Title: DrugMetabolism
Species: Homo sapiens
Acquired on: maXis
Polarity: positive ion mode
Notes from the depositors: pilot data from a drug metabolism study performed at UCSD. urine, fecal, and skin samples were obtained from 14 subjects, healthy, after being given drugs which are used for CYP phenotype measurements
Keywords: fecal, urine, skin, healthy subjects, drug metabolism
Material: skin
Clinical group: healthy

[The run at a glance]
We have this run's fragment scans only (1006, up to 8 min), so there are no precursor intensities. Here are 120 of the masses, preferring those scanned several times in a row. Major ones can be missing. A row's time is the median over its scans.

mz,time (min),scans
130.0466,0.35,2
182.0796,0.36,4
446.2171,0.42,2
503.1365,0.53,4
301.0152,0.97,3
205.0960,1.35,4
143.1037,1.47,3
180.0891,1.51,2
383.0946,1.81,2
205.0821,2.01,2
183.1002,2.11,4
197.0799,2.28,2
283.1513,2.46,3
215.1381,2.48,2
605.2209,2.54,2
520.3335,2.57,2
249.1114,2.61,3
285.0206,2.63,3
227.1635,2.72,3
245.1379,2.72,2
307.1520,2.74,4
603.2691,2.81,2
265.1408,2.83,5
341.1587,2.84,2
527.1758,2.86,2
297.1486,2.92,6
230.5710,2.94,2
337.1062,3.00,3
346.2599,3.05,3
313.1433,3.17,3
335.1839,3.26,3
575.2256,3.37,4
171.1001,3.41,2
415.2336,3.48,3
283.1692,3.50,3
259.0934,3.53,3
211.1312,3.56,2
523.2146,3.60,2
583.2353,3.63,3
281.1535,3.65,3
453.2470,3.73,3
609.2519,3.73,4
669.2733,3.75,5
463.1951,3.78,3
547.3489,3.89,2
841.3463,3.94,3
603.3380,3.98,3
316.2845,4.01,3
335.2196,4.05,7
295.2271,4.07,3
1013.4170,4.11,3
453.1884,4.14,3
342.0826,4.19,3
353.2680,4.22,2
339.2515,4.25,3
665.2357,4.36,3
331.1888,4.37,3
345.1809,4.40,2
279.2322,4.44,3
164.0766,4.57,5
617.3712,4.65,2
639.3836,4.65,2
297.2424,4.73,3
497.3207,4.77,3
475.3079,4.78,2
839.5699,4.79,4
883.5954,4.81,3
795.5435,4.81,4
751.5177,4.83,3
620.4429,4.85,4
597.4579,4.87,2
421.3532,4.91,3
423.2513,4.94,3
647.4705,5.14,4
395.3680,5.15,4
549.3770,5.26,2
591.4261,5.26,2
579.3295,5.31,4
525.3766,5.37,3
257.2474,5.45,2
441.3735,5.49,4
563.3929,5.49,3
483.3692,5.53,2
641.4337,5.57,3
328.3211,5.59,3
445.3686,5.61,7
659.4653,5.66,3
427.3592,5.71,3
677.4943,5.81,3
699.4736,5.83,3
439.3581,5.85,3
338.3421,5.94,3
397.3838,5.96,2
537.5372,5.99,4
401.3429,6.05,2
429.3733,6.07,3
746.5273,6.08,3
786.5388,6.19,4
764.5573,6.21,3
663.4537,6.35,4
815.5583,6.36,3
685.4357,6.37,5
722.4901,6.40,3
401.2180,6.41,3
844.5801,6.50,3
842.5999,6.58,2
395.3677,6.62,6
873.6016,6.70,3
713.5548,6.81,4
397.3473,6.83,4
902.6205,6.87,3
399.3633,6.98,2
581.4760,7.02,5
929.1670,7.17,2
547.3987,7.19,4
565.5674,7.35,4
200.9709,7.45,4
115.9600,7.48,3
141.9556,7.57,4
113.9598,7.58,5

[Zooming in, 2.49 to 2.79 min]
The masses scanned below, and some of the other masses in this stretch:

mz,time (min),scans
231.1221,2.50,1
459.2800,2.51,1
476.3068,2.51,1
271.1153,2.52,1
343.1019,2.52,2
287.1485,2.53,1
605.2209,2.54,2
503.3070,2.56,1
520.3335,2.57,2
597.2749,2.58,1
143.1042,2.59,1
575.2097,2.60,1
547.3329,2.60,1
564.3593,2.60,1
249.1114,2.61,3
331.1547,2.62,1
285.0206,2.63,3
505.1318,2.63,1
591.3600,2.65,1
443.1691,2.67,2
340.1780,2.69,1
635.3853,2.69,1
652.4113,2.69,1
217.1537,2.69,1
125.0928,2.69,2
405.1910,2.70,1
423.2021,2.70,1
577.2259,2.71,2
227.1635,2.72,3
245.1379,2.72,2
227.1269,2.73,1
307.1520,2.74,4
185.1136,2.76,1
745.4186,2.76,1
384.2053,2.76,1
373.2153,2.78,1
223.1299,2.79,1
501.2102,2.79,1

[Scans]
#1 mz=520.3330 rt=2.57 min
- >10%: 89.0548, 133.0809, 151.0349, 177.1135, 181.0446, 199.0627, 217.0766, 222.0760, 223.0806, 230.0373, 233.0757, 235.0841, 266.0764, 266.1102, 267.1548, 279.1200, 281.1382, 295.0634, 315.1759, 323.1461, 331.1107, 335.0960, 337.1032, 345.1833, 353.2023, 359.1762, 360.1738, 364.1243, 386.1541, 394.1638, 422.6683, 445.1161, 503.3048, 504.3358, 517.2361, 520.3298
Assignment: Composition C22H50NO12+; not identified further. This scan alone may not settle the call.

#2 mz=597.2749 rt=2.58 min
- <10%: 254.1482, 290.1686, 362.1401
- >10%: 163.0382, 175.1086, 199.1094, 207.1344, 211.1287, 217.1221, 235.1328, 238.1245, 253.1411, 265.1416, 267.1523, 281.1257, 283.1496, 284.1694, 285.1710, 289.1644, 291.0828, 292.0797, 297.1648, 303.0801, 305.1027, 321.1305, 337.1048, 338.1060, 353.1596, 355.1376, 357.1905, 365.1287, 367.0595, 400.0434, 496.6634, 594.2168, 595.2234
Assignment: Ion C26H45O15+, likely [M+H]+ of C26H44O15; structure open. This scan alone may not settle the call.
Fragment ions: 365.1287 C11H25O13+; 357.1905 C18H29O7+; 321.1305 C17H21O6+; 305.1027 C16H17O6+; 297.1648 C23H21+; 291.0828 C15H15O6+; 289.1644 C14H25O6+; 285.1710 C15H25O5+; 283.1496 C22H19+; 265.1416 C15H21O4+; 253.1411 C14H21O4+; 235.1328 C14H19O3+; 217.1221 C14H17O2+; 199.1094 C14H15O+; 163.0382 C9H7O3+

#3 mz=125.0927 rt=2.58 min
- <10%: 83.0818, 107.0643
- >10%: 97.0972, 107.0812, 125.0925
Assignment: Tentative composition C6H14NaO+. This scan alone may not settle the call.

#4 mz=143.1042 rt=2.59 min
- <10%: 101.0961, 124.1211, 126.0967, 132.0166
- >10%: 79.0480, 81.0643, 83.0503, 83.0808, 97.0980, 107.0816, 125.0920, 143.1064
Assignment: Losses from the precursor: H2O to 125.0920, 2 H2O to 107.0816, CH2O2 to 97.0980.

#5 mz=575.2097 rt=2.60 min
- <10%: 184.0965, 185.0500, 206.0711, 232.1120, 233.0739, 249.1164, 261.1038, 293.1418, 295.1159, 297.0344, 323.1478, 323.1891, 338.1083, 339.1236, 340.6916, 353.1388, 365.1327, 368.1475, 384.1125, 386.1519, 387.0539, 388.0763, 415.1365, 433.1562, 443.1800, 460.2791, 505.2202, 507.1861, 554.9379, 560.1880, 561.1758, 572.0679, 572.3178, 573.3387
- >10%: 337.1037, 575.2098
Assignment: Tentative composition C27H36NaO12+. This scan alone may not settle the call.
Fragment ions: 575.2098 precursor; 365.1327 C20H22NaO5+; 337.1037 C18H18NaO5+

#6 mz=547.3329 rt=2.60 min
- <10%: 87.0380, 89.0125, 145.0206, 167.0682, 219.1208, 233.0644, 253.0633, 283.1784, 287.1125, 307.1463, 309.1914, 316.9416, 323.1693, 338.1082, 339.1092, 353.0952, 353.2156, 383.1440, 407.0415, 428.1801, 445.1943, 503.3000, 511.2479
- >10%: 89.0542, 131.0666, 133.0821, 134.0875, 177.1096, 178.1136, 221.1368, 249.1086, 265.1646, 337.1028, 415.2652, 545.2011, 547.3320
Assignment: Composition C24H51O13+; not identified further. Some main peaks are unassigned, so the spectrum may be mixed.

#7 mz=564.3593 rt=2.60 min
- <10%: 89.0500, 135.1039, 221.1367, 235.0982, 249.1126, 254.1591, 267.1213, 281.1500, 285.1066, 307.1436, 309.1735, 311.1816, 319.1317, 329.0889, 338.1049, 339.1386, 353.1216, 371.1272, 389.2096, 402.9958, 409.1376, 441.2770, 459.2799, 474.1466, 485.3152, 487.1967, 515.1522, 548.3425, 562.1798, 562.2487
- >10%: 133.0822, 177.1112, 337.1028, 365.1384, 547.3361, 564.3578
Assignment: Composition C24H54NO13+; not identified further. This scan alone may not settle the call.

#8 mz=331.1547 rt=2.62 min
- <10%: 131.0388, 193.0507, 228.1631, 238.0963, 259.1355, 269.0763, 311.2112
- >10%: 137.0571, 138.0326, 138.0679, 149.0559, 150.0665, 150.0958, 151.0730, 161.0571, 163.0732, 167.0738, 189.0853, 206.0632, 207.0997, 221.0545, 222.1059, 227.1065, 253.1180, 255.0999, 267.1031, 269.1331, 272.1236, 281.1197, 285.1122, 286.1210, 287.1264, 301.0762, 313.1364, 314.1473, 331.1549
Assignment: Ion C19H23O5+, likely [M+H]+ of C19H22O5; structure open.
Fragment ions: 331.1549 precursor; 287.1264 C17H19O4+ loss of C2H4O; 285.1122 C17H17O4+ loss of C2H6O; 267.1031 C17H15O3+; 255.0999 C16H15O3+ loss of C3H8O2; 227.1065 C15H15O2+; 207.0997 C12H15O3+; 193.0507 C10H9O4+; 163.0732 C10H11O2+; 151.0730 C9H11O2+

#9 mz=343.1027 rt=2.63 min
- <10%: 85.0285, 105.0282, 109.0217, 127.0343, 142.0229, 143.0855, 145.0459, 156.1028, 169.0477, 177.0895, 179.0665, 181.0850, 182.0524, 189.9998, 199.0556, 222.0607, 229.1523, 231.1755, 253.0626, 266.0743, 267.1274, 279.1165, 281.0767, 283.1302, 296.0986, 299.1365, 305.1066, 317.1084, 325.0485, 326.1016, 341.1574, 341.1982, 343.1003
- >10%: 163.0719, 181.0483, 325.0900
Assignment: Composition C15H19O9+; not identified further. This scan alone may not settle the call.
Possible structures for C15H20O10 [M+H-H2O]+ (probability): COc1cc(C(=O)OCC2OC(O)C(O)C(O)C2O)cc(OC)c1O, p=27%; Benzoic acid + 1O, 2MeO, O-Hex, COc1cc(C(=O)OC2OC(CO)C(O)C(O)C2O)cc(OC)c1O, p=6%; something else, p=67%
Fragment ions: 343.1003 precursor; 325.0900 C15H17O8+ loss of H2O; 181.0483 C9H9O4+

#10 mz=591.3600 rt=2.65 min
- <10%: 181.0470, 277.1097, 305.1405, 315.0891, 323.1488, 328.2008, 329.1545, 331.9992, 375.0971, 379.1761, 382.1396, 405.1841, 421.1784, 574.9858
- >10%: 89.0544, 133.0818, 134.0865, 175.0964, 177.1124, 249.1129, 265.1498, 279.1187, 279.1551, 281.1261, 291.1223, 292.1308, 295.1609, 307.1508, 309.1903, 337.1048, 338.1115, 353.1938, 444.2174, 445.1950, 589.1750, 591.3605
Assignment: Composition C26H55O14+; not identified further. This scan alone may not settle the call.

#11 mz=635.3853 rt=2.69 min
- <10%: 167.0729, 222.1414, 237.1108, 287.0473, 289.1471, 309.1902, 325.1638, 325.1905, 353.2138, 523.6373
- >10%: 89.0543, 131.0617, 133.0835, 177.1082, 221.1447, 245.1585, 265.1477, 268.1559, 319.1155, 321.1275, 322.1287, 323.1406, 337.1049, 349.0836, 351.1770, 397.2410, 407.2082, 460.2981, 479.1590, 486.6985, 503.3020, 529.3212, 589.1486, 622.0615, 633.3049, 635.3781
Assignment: Tentative composition C28H59O15+. This scan alone may not settle the call. Some main peaks are unassigned, so the spectrum may be mixed.

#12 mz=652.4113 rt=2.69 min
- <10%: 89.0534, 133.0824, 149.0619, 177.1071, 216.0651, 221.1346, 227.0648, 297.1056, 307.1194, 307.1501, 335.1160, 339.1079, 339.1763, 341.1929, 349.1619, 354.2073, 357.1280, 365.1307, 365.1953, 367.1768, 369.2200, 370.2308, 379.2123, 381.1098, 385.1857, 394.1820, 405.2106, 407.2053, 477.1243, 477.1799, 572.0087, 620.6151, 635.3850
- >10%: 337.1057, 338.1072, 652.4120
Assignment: Tentative composition C28H62NO15+.

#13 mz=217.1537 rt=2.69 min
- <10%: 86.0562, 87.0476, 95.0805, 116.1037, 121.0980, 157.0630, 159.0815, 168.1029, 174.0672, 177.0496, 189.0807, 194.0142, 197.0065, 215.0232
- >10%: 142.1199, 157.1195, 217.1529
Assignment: Tentative composition C10H21N2O3+. This scan alone may not settle the call.

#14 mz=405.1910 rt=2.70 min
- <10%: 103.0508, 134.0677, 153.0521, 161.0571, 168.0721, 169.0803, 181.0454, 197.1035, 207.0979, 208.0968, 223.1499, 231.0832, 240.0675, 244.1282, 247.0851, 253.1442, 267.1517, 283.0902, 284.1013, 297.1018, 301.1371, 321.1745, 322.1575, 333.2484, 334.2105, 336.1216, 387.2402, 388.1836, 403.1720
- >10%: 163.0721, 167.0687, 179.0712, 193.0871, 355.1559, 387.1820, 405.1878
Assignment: Ion C22H29O7+, likely [M+H]+ of C22H28O7; structure open.
Possible structures for C22H28O7 [M+H]+ (probability): COc1cc(CCC(=O)CC(O)CCc2cc(OC)c(O)c(OC)c2)ccc1O, p=14%; something else, p=86%
Fragment ions: 405.1878 precursor; 387.1820 C22H27O6+ loss of H2O; 355.1559 C21H23O5+; 253.1442 C14H21O4+; 231.0832 C10H15O6+; 193.0871 C11H13O3+; 179.0712 C10H11O3+; 167.0687 C9H11O3+

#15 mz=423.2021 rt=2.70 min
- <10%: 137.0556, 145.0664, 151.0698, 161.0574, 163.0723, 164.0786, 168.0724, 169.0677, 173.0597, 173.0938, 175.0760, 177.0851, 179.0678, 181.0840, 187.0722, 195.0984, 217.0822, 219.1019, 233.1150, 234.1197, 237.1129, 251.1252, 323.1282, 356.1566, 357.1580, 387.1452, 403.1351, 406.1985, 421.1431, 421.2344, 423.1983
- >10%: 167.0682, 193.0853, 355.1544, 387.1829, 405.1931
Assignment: [M+H]+ of C22H30O8; best candidate, uncertain: 5,5'-Dimethoxysecoisolariciresinol, COc1cc(CC(CO)C(CO)Cc2cc(OC)c(O)c(OC)c2)cc(OC)c1O. Likely class: Dibenzylbutane lignans.
Possible structures for C22H30O8 [M+H]+ (probability): 5,5'-Dimethoxysecoisolariciresinol, COc1cc(CC(CO)C(CO)Cc2cc(OC)c(O)c(OC)c2)cc(OC)c1O, p=58%; something else, p=42%
Fragment ions: 423.1983 precursor; 405.1931 C22H29O7+ loss of H2O; 355.1544 C21H23O5+; 251.1252 C14H19O4+; 193.0853 C11H13O3+; 181.0840 C10H13O3+; 175.0760 C11H11O2+; 167.0682 C9H11O3+; 161.0574 C10H9O2+

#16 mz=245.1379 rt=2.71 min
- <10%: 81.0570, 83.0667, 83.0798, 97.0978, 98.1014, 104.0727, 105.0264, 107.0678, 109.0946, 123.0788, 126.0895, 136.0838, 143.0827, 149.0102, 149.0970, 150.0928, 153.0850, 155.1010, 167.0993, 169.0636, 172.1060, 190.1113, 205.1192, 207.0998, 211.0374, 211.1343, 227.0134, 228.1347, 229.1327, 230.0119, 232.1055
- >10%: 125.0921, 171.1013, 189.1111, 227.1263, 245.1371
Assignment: Tentative composition C12H21O5+. This scan alone may not settle the call.
Fragment ions: 245.1371 precursor; 227.1263 C12H19O4+ loss of H2O; 189.1111 C9H17O4+ loss of C3H4O; 171.1013 C9H15O3+ loss of C3H6O2; 149.0970 C10H13O+; 123.0788 C8H11O+

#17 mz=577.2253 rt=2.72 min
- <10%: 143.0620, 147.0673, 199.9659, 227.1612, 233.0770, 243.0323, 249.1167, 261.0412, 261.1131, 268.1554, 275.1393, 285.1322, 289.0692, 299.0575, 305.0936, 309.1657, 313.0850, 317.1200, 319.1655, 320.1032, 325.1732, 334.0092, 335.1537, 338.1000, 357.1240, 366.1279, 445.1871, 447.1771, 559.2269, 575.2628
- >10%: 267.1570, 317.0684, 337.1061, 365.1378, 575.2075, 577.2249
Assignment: Tentative composition C27H38NaO12+. Another ion of the same compound would help confirm this.
Fragment ions: 577.2249 precursor; 445.1871 C24H29O8+; 325.1732 C19H26NaO3+; 319.1655 C20H24NaO2+; 317.0684 C9H17O12+; 261.1131 C15H17O4+; 243.0323 C6H11O10+; 233.0770 C11H14NaO4+

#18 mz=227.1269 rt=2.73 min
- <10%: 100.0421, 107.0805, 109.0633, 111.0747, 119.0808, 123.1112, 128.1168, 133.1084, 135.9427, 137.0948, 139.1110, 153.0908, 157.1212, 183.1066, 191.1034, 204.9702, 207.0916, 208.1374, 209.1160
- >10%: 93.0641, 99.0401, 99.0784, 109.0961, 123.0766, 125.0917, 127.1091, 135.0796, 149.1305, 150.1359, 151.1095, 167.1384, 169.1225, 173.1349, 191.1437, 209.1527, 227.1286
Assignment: Tentative composition C12H19O4+. This scan alone may not settle the call. Some main peaks are unassigned, so the spectrum may be mixed.

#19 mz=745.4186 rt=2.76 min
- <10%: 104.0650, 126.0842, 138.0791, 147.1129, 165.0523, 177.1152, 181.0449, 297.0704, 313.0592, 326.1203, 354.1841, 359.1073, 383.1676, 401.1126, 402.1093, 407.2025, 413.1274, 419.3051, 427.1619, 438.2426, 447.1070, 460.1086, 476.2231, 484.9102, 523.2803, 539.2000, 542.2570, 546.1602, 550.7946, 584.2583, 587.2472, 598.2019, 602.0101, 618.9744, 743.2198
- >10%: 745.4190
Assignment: Composition C32H66NaO17+; not identified further. Another ion of the same compound would help confirm this.

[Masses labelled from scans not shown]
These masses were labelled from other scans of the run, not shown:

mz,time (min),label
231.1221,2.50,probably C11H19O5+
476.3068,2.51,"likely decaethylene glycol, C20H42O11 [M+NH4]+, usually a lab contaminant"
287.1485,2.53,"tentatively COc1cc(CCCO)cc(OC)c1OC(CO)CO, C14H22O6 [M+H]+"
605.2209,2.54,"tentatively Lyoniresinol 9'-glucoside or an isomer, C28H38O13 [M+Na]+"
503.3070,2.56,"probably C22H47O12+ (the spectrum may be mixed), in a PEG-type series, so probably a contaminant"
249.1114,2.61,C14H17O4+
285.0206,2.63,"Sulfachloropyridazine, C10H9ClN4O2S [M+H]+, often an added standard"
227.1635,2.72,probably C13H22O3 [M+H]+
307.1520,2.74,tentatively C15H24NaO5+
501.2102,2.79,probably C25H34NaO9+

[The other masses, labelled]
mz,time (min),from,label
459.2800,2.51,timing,"probably [M+H]+ of the molecule that gives 476.3068 (likely decaethylene glycol), usually a lab contaminant"
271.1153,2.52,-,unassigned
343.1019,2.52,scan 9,probably C15H19O9+
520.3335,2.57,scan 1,probably C22H50NO12+
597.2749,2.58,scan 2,probably C26H44O15 [M+H]+
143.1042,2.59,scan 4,unassigned
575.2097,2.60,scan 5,tentatively C27H36NaO12+
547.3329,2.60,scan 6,"probably C24H51O13+ (the spectrum may be mixed), in a PEG-type series, so probably a contaminant"
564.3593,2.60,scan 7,probably C24H54NO13+
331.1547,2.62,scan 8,probably C19H22O5 [M+H]+
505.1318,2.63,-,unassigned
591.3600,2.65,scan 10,"probably C26H55O14+, in a PEG-type series, so probably a contaminant"
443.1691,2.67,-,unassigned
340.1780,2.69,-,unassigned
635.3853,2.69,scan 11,"tentatively C28H59O15+ (the spectrum may be mixed), in a PEG-type series, so probably a contaminant"
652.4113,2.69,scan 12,tentatively C28H62NO15+
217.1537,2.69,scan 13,tentatively C10H21N2O3+
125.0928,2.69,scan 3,tentatively C6H14NaO+
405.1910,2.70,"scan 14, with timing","probably [M+H-H2O]+ of the molecule that gives 423.2021 (tentatively 5,5'-Dimethoxysecoisolariciresinol)"
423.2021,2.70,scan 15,"tentatively 5,5'-Dimethoxysecoisolariciresinol, C22H30O8 [M+H]+"
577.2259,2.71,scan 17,tentatively C27H38NaO12+
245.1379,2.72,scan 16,tentatively C12H21O5+
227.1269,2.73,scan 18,tentatively C12H19O4+ (the spectrum may be mixed)
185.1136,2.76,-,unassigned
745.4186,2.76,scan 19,probably C32H66NaO17+
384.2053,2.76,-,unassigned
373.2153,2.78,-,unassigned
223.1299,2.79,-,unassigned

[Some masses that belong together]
- At 2.51 min, 2 masses probably come from one molecule, likely decaethylene glycol (C20H42O11), usually a lab contaminant: 476.3068 [M+NH4]+ and 459.2800 [M+H]+.
- At 2.70 min, 2 masses probably come from one molecule, tentatively 5,5'-Dimethoxysecoisolariciresinol (C22H30O8): 423.2021 [M+H]+ and 405.1910 [M+H-H2O]+.